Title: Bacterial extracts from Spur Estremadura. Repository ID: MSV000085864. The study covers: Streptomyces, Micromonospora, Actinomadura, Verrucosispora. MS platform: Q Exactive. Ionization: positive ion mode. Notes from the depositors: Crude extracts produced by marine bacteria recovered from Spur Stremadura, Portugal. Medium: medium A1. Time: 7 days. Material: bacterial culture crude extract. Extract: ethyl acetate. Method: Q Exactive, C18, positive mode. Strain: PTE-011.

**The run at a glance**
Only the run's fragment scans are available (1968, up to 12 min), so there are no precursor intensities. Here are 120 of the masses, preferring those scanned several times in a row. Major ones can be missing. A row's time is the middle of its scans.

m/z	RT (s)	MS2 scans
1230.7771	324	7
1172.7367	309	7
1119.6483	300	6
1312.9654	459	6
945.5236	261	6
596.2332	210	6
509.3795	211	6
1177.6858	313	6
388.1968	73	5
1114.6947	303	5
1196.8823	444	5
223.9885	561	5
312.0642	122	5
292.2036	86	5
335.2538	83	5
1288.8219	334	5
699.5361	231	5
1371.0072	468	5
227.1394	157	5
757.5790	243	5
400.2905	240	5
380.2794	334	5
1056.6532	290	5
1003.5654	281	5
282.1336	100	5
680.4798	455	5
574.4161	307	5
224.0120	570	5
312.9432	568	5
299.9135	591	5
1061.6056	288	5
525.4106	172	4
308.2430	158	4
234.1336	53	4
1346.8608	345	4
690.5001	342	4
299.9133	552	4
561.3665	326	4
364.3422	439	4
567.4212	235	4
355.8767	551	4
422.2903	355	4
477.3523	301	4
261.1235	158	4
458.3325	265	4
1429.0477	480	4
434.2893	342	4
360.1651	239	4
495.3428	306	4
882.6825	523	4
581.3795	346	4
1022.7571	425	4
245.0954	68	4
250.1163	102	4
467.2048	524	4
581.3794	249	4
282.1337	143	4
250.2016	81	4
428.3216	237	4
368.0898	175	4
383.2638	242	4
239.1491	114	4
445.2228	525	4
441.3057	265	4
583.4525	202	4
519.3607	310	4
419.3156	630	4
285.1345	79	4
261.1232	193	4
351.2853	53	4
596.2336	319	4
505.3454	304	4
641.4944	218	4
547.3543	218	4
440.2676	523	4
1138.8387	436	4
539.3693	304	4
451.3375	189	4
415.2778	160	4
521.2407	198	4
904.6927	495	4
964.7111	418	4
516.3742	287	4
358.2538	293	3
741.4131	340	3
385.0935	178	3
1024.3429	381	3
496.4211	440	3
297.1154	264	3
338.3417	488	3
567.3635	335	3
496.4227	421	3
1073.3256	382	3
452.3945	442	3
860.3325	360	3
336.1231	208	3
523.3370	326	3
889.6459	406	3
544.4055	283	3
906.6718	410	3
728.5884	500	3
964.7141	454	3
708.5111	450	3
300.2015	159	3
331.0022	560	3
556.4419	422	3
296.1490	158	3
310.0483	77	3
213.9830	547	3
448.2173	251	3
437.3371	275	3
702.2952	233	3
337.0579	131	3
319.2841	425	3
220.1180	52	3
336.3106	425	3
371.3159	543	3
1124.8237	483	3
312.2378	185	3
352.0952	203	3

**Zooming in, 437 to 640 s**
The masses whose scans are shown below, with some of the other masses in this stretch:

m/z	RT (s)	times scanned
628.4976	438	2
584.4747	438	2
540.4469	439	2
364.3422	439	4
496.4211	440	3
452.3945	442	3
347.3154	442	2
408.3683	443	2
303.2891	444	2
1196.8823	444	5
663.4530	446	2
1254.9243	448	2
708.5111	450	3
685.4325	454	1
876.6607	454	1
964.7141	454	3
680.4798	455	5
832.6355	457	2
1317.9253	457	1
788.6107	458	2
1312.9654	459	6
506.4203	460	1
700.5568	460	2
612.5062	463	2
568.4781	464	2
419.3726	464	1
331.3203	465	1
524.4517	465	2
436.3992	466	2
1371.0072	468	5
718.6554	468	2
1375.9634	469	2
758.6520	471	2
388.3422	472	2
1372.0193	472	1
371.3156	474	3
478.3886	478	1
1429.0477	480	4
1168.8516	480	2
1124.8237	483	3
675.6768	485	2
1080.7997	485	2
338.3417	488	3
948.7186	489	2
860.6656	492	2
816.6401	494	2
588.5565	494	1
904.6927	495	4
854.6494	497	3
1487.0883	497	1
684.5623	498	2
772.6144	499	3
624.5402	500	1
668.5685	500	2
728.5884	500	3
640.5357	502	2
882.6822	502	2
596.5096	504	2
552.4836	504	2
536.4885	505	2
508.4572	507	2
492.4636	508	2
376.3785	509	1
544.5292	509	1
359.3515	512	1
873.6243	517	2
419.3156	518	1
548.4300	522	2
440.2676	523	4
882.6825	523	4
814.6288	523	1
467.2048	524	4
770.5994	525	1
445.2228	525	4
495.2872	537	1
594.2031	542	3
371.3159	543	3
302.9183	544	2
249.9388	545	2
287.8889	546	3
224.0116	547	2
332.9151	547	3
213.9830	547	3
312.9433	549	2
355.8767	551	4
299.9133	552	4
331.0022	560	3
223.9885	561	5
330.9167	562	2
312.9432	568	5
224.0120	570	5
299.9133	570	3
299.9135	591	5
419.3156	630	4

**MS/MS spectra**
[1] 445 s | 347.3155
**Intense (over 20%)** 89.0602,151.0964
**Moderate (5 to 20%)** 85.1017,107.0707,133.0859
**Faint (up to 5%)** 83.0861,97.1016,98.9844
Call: Composition C20H43O4+; not identified further. Confidence 1.00. Class: Organooxygen compounds.

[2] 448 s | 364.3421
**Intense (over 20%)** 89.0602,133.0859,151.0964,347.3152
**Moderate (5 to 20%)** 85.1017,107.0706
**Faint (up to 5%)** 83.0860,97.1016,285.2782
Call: [M+NH4]+ of C20H42O4; a weak lead is 2-[2-(2-tetradecoxyethoxy)ethoxy]ethanol, CCCCCCCCCCCCCCOCCOCCOCCO or something close to it. Confidence 0.61. Class: Organooxygen compounds.

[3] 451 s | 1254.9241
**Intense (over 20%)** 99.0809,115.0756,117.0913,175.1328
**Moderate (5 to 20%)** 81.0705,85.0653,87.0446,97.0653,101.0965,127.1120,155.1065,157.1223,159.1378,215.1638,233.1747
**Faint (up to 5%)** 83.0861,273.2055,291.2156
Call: Likely CC(O)COC(C)COC(C)COC(C)COC(C)COC(C)COC(C)COC(C)COC(C)COC(C)COC(C)COC(C)COC(C)COC(C)COC(C)COC(C)COC(C)COC(C)COC(C)COC(C)COC(C)CO (C63H128O22, [M+NH4]+). Confidence 0.75.
Ranked candidates for C63H128O22 [M+NH4]+:
- CC(O)COC(C)COC(C)COC(C)COC(C)COC(C)COC(C)COC(C)COC(C)COC(C)COC(C)COC(C)COC(C)COC(C)COC(C)COC(C)COC(C)COC(C)COC(C)COC(C)COC(C)CO: 75%
- none of these: 25%

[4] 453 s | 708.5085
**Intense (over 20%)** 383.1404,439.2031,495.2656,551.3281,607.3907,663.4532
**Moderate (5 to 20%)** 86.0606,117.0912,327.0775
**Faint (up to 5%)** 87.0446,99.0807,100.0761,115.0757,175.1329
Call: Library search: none. Candidate ion formulas, none certain: C37H76NO7P2+, score 0.49. Losses from the precursor: C2H7N to 663.4532. By mass alone: 117.0912 C6H13O2+, 86.0606 C4H8NO+.

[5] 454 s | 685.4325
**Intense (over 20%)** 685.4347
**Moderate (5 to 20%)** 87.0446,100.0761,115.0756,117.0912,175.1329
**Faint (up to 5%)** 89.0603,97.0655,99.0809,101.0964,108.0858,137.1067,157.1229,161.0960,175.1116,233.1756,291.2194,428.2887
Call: Tentative composition C42H63NaO4P+. Another ion of the same compound would help confirm this.

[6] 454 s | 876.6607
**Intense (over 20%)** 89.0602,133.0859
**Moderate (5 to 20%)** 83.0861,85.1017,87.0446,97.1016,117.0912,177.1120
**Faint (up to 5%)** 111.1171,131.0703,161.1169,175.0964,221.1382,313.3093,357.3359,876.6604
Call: Likely formula C44H90O15 ([M+NH4]+, ion C44H94NO15+). Confidence 0.96. Class: Organooxygen compounds.
Ranked candidates for C44H90O15 [M+NH4]+:
- CCCCCCCCCCCCCCCCOCCOCCOCCOCCOCCOCCOCCOCCOCCOCCOCCOCCOCCOCCO: 43%
- none of these: 57%

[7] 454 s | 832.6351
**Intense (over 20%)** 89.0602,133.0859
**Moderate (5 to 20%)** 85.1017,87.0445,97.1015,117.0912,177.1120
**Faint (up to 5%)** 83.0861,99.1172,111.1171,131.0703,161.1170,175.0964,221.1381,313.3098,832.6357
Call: Likely formula C42H86O14 ([M+NH4]+, ion C42H90NO14+). Confidence 0.96. Class: Organooxygen compounds.

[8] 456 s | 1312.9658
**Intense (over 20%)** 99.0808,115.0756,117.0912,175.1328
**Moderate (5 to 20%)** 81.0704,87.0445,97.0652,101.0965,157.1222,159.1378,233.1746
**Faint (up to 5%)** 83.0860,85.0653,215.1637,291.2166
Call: Tentatively CC(O)COC(C)COC(C)COC(C)COC(C)COC(C)COC(C)COC(C)COC(C)COC(C)COC(C)COC(C)COC(C)COC(C)COC(C)COC(C)COC(C)COC(C)COC(C)COC(C)COC(C)COC(C)CO (C66H134O23, [M+NH4]+). Confidence 0.64.
Ranked candidates for C66H134O23 [M+NH4]+:
- CC(O)COC(C)COC(C)COC(C)COC(C)COC(C)COC(C)COC(C)COC(C)COC(C)COC(C)COC(C)COC(C)COC(C)COC(C)COC(C)COC(C)COC(C)COC(C)COC(C)COC(C)COC(C)CO: 64%
- none of these: 36%

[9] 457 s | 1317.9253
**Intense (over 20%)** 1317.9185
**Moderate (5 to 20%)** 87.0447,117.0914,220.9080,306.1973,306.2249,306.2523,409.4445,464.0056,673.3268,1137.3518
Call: Appears at about the same time as scan 8, and the two masses fit one molecule, C66H134O23, as [M+NH4]+ there and [M+Na]+ here. The ion is then C66H134NaO23+.

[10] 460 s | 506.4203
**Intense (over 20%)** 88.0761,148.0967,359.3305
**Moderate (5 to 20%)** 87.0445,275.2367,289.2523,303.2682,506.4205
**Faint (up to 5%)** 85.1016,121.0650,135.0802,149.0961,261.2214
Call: Precursor ion composition C31H56NO4+; no structure assigned.

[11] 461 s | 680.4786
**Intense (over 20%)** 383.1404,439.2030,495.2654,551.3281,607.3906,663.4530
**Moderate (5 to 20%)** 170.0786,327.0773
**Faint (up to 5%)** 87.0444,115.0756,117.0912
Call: Likely Tris(2,4-di-tert-butylphenyl)phosphate, CC(C)(C)c1ccc(OP(=O)(Oc2ccc(C(C)(C)C)cc2C(C)(C)C)Oc2ccc(C(C)(C)C)cc2C(C)(C)C)c(C(C)(C)C)c1 (C42H63O4P, [M+NH4]+). Confidence 0.75. Class: Organic phosphoric acids and derivatives.
Ranked candidates for C42H63O4P [M+NH4]+:
- Tris(2,4-di-tert-butylphenyl)phosphate, CC(C)(C)c1ccc(OP(=O)(Oc2ccc(C(C)(C)C)cc2C(C)(C)C)Oc2ccc(C(C)(C)C)cc2C(C)(C)C)c(C(C)(C)C)c1: 75%
- none of these: 25%

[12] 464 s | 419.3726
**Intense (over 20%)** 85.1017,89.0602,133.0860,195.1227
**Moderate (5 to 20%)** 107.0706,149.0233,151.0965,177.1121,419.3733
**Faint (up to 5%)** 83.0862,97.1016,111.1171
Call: Likely 2-[2-[2-(2-hexadecoxyethoxy)ethoxy]ethoxy]ethanol, CCCCCCCCCCCCCCCCOCCOCCOCCOCCO or a close isomer (C24H50O5, [M+H]+). Confidence 0.76. Class: Organooxygen compounds.

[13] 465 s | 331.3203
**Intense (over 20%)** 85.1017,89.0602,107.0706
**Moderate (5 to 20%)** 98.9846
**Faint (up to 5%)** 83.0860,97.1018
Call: Composition C20H43O3+; not identified further. Confidence 1.00.

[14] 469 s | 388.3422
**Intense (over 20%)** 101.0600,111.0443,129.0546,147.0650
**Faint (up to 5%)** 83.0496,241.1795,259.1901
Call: Composition C22H46NO4+; not identified further. Confidence 1.00. Class: Fatty Acyls.

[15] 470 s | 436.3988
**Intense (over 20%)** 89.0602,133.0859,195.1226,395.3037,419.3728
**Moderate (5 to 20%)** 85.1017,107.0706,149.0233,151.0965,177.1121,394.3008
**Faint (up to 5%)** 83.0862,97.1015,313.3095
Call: Appears at about the same time as scan 12, and together they fit one molecule, C24H50O5, as [M+H]+ there and [M+NH4]+ here. That would make the ion C24H54NO5+.
Ranked candidates for C24H50O5 [M+NH4]+:
- 2-[2-[2-(2-hexadecoxyethoxy)ethoxy]ethoxy]ethanol, CCCCCCCCCCCCCCCCOCCOCCOCCOCCO: 48%
- none of these: 52%

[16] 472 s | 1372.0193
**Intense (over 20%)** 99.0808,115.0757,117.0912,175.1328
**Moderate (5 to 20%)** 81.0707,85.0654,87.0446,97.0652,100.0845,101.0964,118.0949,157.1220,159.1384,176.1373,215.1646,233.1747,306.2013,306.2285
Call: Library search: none. No confident formula. By mass alone: 117.0912 C6H13O2+, 115.0757 C6H11O2+, 101.0964 C6H13O+, 99.0808 C6H11O+, 87.0446 C4H7O2+.

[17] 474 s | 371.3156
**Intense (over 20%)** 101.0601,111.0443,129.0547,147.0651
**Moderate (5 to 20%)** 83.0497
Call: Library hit: Di(2-ethylhexyl) adipate; C22H42O4; [M+H]+; C(CC)(CCCC)COC(=O)CCCCC(=O)OCC(CC)CCCC. Class: Lipids and lipid-like molecules / Fatty Acyls.

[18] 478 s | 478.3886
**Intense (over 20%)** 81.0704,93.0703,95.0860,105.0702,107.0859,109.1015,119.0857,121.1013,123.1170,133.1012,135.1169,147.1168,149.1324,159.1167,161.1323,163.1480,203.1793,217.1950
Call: Composition C29H52NO4+; not identified further. Confidence 0.99.

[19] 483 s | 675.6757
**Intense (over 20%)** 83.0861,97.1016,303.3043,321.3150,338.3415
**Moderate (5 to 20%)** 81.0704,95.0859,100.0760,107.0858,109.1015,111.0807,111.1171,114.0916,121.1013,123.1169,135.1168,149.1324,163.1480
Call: Composition C44H87N2O2+; not identified further. Confidence 0.99. Class: Fatty Acyls.

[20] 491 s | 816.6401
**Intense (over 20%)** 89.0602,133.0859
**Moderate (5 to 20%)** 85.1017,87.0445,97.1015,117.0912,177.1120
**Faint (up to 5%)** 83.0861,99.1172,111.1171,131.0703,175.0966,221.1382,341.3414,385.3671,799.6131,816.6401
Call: Likely formula C42H86O13 ([M+NH4]+, ion C42H90NO13+). Confidence 0.97. Class: Organooxygen compounds.

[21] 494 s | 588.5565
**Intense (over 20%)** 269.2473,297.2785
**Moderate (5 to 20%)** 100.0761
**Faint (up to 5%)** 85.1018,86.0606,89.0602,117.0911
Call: Precursor ion composition C35H74NO5+; no structure assigned.

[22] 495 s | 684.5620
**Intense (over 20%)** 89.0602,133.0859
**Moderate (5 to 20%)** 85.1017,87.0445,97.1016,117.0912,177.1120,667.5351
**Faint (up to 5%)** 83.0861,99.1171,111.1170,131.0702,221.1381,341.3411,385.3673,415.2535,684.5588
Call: [M+NH4]+ of C36H74O10; a weak lead is CCCCCCCCCCCCCCCCCCOCCOCCOCCOCCOCCOCCOCCOCCOCCO or something close to it. Confidence 0.54. Class: Organooxygen compounds.

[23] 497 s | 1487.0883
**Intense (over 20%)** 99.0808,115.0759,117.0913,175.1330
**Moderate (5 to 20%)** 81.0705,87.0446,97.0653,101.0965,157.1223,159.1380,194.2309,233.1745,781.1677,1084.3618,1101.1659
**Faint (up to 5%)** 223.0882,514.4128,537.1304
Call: Likely formula C75H152O26 ([M+NH4]+, ion C75H156NO26+). Confidence 0.79.
Ranked candidates for C75H152O26 [M+NH4]+:
- CC(O)COC(C)COC(C)COC(C)COC(C)COC(C)COC(C)COC(C)COC(C)COC(C)COC(C)COC(C)COC(C)COC(C)COC(C)COC(C)COC(C)COC(C)COC(C)COC(C)COC(C)COC(C)COC(C)COC(C)COC(C)CO: 49%
- none of these: 51%

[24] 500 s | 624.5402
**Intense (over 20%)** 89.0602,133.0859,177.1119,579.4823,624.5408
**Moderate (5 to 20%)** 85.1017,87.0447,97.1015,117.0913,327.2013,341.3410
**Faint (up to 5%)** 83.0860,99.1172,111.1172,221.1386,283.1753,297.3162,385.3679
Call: Likely formula C34H70O8 ([M+NH4]+, ion C34H74NO8+). Confidence 0.96. Class: Organooxygen compounds.
Ranked candidates for C34H70O8 [M+NH4]+:
- CCCCCCCCCCCCCCCCCCCCOCCOCCOCCOCCOCCOCCOCCO (in silico): 16%
- CC(C)CCCC(C)CCCC(C)CCCC(C)CCOCCOCCOCCOCCOCCOCCOCCO: 6%
- none of these: 78%

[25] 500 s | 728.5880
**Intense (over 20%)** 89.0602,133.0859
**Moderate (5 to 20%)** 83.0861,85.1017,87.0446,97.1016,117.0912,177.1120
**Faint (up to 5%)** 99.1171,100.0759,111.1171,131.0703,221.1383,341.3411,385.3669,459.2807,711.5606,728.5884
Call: [M+NH4]+ of C38H78O11; a weak lead is CCCCCCCCCCCCCCCCCCOCCOCCOCCOCCOCCOCCOCCOCCOCCOCCO or something close to it. Confidence 0.53. Class: Organooxygen compounds.

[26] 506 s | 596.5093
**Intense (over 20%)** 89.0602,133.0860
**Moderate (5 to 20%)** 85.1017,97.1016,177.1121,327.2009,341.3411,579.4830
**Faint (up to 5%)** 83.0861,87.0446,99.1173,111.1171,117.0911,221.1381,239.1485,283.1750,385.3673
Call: Likely formula C32H66O8 ([M+NH4]+, ion C32H70NO8+). Confidence 0.97. Class: Organooxygen compounds.
Ranked candidates for C32H66O8 [M+NH4]+:
- CCCCCCCCCCCCCCCCCCOCCOCCOCCOCCOCCOCCOCCO: 51%
- none of these: 49%

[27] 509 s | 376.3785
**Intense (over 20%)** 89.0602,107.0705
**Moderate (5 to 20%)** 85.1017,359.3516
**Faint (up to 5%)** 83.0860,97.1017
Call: Likely formula C22H46O3 ([M+NH4]+, ion C22H50NO3+). Confidence 0.94.
Ranked candidates for C22H46O3 [M+NH4]+:
- 2-(2-octadecoxyethoxy)ethanol, CCCCCCCCCCCCCCCCCCOCCOCCO: 42%
- 2-[2-(16-methylheptadecoxy)ethoxy]ethanol, CC(C)CCCCCCCCCCCCCCCOCCOCCO: 16%
- none of these: 42%

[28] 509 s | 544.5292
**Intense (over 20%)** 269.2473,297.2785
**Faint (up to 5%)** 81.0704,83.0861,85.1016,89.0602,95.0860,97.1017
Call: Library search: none. Candidate ion formulas, none certain: C33H70NO4+, score 0.87.

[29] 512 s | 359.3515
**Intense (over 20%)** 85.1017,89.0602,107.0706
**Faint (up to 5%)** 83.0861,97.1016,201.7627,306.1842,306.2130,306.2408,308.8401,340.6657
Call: Elutes with scan 27, and together they fit one molecule, C22H46O3, as [M+NH4]+ there and [M+H]+ here. That would make the ion C22H47O3+.
Ranked candidates for C22H46O3 [M+H]+:
- 2-(2-octadecoxyethoxy)ethanol, CCCCCCCCCCCCCCCCCCOCCOCCO: 42%
- 2-[2-(16-methylheptadecoxy)ethoxy]ethanol, CC(C)CCCCCCCCCCCCCCCOCCOCCO: 6%
- none of these: 52%

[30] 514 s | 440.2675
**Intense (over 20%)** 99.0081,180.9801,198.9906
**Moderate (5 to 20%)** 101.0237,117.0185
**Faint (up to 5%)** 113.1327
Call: Level 3: C20H38O7S | [M+NH4]+ | Docusate or isomer | CCCCC(CC)COC(=O)CC(C(=O)OCC(CC)CCCC)S(=O)(=O)O. Compound class: Fatty Acyls.

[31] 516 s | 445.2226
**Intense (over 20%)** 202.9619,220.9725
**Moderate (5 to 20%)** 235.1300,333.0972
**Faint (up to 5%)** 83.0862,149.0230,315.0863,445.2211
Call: Elutes with scan 30, and together they fit one molecule, C20H38O7S, as [M+NH4]+ there and [M+Na]+ here. Likely Docusate, CCCCC(CC)COC(=O)CC(C(=O)OCC(CC)CCCC)S(=O)(=O)O (C20H38O7S, [M+Na]+). Confidence 0.90. Class: Fatty Acyls.
Ranked candidates for C20H38O7S [M+Na]+:
- Docusate, CCCCC(CC)COC(=O)CC(C(=O)OCC(CC)CCCC)S(=O)(=O)O: 90%
- none of these: 10%

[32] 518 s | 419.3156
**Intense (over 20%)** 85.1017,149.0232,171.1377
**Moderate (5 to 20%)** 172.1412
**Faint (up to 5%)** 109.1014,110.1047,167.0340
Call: Composition C26H43O4+; not identified further. Confidence 1.00. Class: Benzene and substituted derivatives.

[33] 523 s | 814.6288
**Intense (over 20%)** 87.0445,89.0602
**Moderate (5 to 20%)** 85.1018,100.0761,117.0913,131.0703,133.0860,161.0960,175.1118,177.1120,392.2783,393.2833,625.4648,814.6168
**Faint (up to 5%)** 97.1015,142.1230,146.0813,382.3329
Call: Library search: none. No confident formula. By mass alone: 133.0860 C6H13O3+, 100.0761 C5H10NO+, 89.0602 C4H9O2+, 87.0445 C4H7O2+, 85.1018 C6H13+. Possible markers: 89.0602 (polyethylene glycol unit).

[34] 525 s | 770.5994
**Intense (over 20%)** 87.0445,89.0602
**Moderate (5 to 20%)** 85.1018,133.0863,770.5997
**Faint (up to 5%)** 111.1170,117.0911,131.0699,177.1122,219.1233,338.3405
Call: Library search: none. No confident formula. By mass alone: 133.0863 C6H13O3+, 89.0602 C4H9O2+, 87.0445 C4H7O2+, 85.1018 C6H13+. Possible markers: 89.0602 (polyethylene glycol unit).

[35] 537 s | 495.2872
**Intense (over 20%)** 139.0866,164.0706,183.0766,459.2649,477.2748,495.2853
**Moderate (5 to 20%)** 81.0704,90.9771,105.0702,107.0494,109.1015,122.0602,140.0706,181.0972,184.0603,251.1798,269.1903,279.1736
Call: Likely formula C29H38N2O5 ([M+H]+, ion C29H39N2O5+). Confidence 0.85.

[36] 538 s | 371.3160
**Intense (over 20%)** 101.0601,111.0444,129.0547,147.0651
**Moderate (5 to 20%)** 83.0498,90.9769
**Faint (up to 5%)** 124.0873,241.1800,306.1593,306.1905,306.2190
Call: Likely formula C22H42O4 ([M+H]+, ion C22H43O4+). Confidence 0.98. Class: Fatty Acyls.

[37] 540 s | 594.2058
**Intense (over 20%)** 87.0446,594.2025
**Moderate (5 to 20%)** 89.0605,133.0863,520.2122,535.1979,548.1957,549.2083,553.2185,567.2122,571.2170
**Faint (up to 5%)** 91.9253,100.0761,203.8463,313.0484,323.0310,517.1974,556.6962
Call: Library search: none. No confident formula. By mass alone: 133.0863 C6H13O3+, 100.0761 C5H10NO+, 89.0605 C4H9O2+, 87.0446 C4H7O2+. Possible markers: 89.0605 (polyethylene glycol unit).

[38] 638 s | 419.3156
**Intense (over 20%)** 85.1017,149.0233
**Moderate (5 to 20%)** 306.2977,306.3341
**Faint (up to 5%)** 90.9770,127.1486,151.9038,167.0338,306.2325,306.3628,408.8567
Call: Likely Diisononyl phthalate, CC(C)CCCCCCOC(=O)c1ccccc1C(=O)OCCCCCCC(C)C or a close isomer (C26H42O4, [M+H]+). Confidence 0.84. Class: Benzene and substituted derivatives.
Ranked candidates for C26H42O4 [M+H]+:
- Diisononyl phthalate, CC(C)CCCCCCOC(=O)c1ccccc1C(=O)OCCCCCCC(C)C: 31%
- Bis(3,5,5-trimethylhexyl) phthalate, CC(CCOC(=O)c1ccccc1C(=O)OCCC(C)CC(C)(C)C)CC(C)(C)C: 4%
- none of these: 65%

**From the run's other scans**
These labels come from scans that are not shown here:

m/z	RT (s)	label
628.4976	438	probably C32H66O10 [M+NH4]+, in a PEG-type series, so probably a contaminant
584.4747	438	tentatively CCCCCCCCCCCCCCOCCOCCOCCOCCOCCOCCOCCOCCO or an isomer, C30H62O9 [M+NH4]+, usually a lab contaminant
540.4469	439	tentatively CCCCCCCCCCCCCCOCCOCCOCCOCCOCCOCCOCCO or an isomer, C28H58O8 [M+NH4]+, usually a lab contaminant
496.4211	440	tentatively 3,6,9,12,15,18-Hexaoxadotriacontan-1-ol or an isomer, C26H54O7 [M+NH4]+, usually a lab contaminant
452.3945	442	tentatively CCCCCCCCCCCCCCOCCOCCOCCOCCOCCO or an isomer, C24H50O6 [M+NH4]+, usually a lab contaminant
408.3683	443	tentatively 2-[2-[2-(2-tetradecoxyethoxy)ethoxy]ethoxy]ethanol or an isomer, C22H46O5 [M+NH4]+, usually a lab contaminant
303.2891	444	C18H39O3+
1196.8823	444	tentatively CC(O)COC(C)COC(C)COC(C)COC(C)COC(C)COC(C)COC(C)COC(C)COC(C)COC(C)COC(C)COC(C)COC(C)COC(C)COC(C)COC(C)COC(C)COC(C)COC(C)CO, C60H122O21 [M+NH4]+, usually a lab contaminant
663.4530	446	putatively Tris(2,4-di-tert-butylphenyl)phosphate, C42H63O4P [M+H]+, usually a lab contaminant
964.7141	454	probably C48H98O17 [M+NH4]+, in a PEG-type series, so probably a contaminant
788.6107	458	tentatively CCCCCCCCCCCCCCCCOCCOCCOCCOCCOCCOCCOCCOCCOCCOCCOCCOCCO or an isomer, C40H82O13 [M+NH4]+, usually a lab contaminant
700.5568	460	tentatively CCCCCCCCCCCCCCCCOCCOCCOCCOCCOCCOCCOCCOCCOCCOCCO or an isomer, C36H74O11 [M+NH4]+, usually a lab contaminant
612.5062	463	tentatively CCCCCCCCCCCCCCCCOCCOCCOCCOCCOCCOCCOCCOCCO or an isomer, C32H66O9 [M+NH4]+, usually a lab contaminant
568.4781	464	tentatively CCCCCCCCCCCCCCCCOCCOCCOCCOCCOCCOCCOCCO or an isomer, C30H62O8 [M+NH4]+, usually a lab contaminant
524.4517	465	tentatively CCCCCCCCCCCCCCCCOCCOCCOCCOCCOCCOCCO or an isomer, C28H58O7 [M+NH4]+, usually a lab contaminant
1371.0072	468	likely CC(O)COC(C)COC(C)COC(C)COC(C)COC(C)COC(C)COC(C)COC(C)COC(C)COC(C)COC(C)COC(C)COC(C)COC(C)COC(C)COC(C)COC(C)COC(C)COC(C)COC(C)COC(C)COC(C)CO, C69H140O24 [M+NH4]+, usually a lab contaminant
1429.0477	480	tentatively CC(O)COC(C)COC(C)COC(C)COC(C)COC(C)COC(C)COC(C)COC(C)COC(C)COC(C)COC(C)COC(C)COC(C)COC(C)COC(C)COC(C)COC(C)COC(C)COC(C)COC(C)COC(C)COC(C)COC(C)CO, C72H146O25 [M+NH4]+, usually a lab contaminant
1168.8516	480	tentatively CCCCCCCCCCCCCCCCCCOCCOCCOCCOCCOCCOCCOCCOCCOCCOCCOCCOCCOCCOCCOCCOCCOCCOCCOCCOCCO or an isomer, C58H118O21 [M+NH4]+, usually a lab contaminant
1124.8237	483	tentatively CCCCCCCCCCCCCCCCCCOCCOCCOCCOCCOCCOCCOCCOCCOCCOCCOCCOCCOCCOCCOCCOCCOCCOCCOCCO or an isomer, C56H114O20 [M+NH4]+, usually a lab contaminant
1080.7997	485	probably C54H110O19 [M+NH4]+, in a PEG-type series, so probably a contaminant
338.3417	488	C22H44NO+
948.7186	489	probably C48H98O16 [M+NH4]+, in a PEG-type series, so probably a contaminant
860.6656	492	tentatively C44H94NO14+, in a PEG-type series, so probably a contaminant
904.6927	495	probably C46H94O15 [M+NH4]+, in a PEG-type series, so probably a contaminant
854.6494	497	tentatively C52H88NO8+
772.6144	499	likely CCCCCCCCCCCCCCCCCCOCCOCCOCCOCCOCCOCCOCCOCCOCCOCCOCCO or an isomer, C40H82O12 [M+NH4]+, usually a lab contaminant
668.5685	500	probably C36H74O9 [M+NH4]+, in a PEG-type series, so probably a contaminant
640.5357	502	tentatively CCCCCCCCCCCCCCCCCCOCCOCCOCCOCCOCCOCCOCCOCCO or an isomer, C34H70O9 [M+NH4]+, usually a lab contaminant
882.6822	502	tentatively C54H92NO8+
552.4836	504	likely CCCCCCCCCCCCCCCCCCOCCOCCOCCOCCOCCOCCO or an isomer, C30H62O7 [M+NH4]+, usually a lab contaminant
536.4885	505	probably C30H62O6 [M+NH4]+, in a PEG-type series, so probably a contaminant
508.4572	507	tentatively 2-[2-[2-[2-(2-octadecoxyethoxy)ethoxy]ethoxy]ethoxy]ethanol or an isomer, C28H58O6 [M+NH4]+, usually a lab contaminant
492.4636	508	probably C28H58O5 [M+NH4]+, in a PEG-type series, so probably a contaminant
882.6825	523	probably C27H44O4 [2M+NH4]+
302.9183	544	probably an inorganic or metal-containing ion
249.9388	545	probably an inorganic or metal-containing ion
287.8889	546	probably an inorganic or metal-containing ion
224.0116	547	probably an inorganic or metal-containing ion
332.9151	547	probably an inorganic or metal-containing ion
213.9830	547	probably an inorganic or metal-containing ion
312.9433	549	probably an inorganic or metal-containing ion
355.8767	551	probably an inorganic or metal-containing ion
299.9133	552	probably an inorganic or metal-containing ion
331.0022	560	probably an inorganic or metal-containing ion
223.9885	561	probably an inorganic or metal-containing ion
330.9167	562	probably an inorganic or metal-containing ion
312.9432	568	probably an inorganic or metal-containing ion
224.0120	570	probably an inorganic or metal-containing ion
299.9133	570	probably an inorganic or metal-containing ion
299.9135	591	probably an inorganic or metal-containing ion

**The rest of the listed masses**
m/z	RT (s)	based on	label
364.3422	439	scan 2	tentatively 2-[2-(2-tetradecoxyethoxy)ethoxy]ethanol or an isomer, C20H42O4 [M+NH4]+, usually a lab contaminant
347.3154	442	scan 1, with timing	probably [M+H]+ of the molecule that gives 364.3422 (tentatively 2-[2-(2-tetradecoxyethoxy)ethoxy]ethanol or an isomer), usually a lab contaminant
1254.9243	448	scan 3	likely CC(O)COC(C)COC(C)COC(C)COC(C)COC(C)COC(C)COC(C)COC(C)COC(C)COC(C)COC(C)COC(C)COC(C)COC(C)COC(C)COC(C)COC(C)COC(C)COC(C)COC(C)CO, C63H128O22 [M+NH4]+, usually a lab contaminant
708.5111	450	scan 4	no label
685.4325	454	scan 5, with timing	probably [M+Na]+ of the molecule that gives 680.4798 (likely Tris(2,4-di-tert-butylphenyl)phosphate), usually a lab contaminant
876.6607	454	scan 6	probably C44H90O15 [M+NH4]+, in a PEG-type series, so probably a contaminant
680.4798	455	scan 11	likely Tris(2,4-di-tert-butylphenyl)phosphate, C42H63O4P [M+NH4]+, usually a lab contaminant
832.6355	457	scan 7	probably C42H86O14 [M+NH4]+, in a PEG-type series, so probably a contaminant
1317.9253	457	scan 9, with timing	probably [M+Na]+ of the molecule that gives 1312.9654 (C66H134O23), usually a lab contaminant
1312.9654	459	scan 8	tentatively CC(O)COC(C)COC(C)COC(C)COC(C)COC(C)COC(C)COC(C)COC(C)COC(C)COC(C)COC(C)COC(C)COC(C)COC(C)COC(C)COC(C)COC(C)COC(C)COC(C)COC(C)COC(C)CO, C66H134O23 [M+NH4]+, usually a lab contaminant
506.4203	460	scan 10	C31H56NO4+
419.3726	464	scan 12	likely 2-[2-[2-(2-hexadecoxyethoxy)ethoxy]ethoxy]ethanol or an isomer, C24H50O5 [M+H]+, usually a lab contaminant
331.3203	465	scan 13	C20H43O3+
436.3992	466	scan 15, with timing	probably [M+NH4]+ of the molecule that gives 419.3726 (C24H50O5), usually a lab contaminant
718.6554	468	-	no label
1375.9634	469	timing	probably [M+Na]+ of the molecule that gives 1371.0072 (C69H140O24), usually a lab contaminant
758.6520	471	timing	probably [2M+NH4]+ of the molecule that gives 371.3156 (putatively Di(2-ethylhexyl) adipate), usually a lab contaminant
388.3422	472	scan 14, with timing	probably [M+NH4]+ of the molecule that gives 371.3156 (putatively Di(2-ethylhexyl) adipate), usually a lab contaminant
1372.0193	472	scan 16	no label
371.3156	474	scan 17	putatively Di(2-ethylhexyl) adipate, C22H42O4 [M+H]+, usually a lab contaminant
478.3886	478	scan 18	C29H52NO4+
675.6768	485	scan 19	C44H87N2O2+
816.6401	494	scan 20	probably C42H86O13 [M+NH4]+, in a PEG-type series, so probably a contaminant
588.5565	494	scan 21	C35H74NO5+
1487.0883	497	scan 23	probably C75H152O26 [M+NH4]+
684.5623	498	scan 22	tentatively CCCCCCCCCCCCCCCCCCOCCOCCOCCOCCOCCOCCOCCOCCOCCO or an isomer, C36H74O10 [M+NH4]+, usually a lab contaminant
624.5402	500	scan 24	probably C34H70O8 [M+NH4]+, in a PEG-type series, so probably a contaminant
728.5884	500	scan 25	tentatively CCCCCCCCCCCCCCCCCCOCCOCCOCCOCCOCCOCCOCCOCCOCCOCCO or an isomer, C38H78O11 [M+NH4]+, usually a lab contaminant
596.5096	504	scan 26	probably C32H66O8 [M+NH4]+, in a PEG-type series, so probably a contaminant
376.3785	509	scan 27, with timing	probably [M+NH4]+ of the molecule that gives 359.3515 (C22H46O3)
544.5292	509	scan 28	no label
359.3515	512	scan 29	probably C22H46O3 [M+H]+
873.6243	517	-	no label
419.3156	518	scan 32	C26H43O4+
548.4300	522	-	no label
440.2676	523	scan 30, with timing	probably [M+NH4]+ of the molecule that gives 445.2228 (likely Docusate), usually a lab contaminant
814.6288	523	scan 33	no label
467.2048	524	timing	probably [M+2Na-H]+ of the molecule that gives 445.2228 (likely Docusate), usually a lab contaminant
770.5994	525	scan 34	no label
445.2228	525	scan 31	likely Docusate, C20H38O7S [M+Na]+, usually a lab contaminant
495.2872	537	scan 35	probably C29H38N2O5 [M+H]+
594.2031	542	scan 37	no label
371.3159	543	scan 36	probably C22H42O4 [M+H]+
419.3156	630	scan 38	likely Diisononyl phthalate or an isomer, C26H42O4 [M+H]+, usually a lab contaminant

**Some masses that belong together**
- At 439 s, 2 masses probably come from one molecule, tentatively 2-[2-(2-tetradecoxyethoxy)ethoxy]ethanol or an isomer (C20H42O4), usually a lab contaminant: 364.3422 [M+NH4]+ and 347.3154 [M+H]+.
- At 455 s, 2 masses probably come from one molecule, likely Tris(2,4-di-tert-butylphenyl)phosphate (C42H63O4P), usually a lab contaminant: 680.4798 [M+NH4]+ and 685.4325 [M+Na]+.
- At 459 s, 2 masses probably come from one molecule, tentatively CC(O)COC(C)COC(C)COC(C)COC(C)COC(C)COC(C)COC(C)COC(C)COC(C)COC(C)COC(C)COC(C)COC(C)COC(C)COC(C)COC(C)COC(C)COC(C)COC(C)COC(C)COC(C)CO (C66H134O23), usually a lab contaminant: 1312.9654 [M+NH4]+ and 1317.9253 [M+Na]+.
- At 464 s, 2 masses probably come from one molecule, likely 2-[2-[2-(2-hexadecoxyethoxy)ethoxy]ethoxy]ethanol or an isomer (C24H50O5), usually a lab contaminant: 419.3726 [M+H]+ and 436.3992 [M+NH4]+.
- At 468 s, 2 masses probably come from one molecule, likely CC(O)COC(C)COC(C)COC(C)COC(C)COC(C)COC(C)COC(C)COC(C)COC(C)COC(C)COC(C)COC(C)COC(C)COC(C)COC(C)COC(C)COC(C)COC(C)COC(C)COC(C)COC(C)COC(C)CO (C69H140O24), usually a lab contaminant: 1371.0072 [M+NH4]+ and 1375.9634 [M+Na]+.
- At 474 s, 3 masses probably come from one molecule, putatively Di(2-ethylhexyl) adipate (C22H42O4), usually a lab contaminant: 371.3156 [M+H]+, 388.3422 [M+NH4]+ and 758.6520 [2M+NH4]+.
- At 512 s, 2 masses probably come from one molecule, C22H46O3: 359.3515 [M+H]+ and 376.3785 [M+NH4]+.
- At 525 s, 3 masses probably come from one molecule, likely Docusate (C20H38O7S), usually a lab contaminant: 445.2228 [M+Na]+, 440.2676 [M+NH4]+ and 467.2048 [M+2Na-H]+.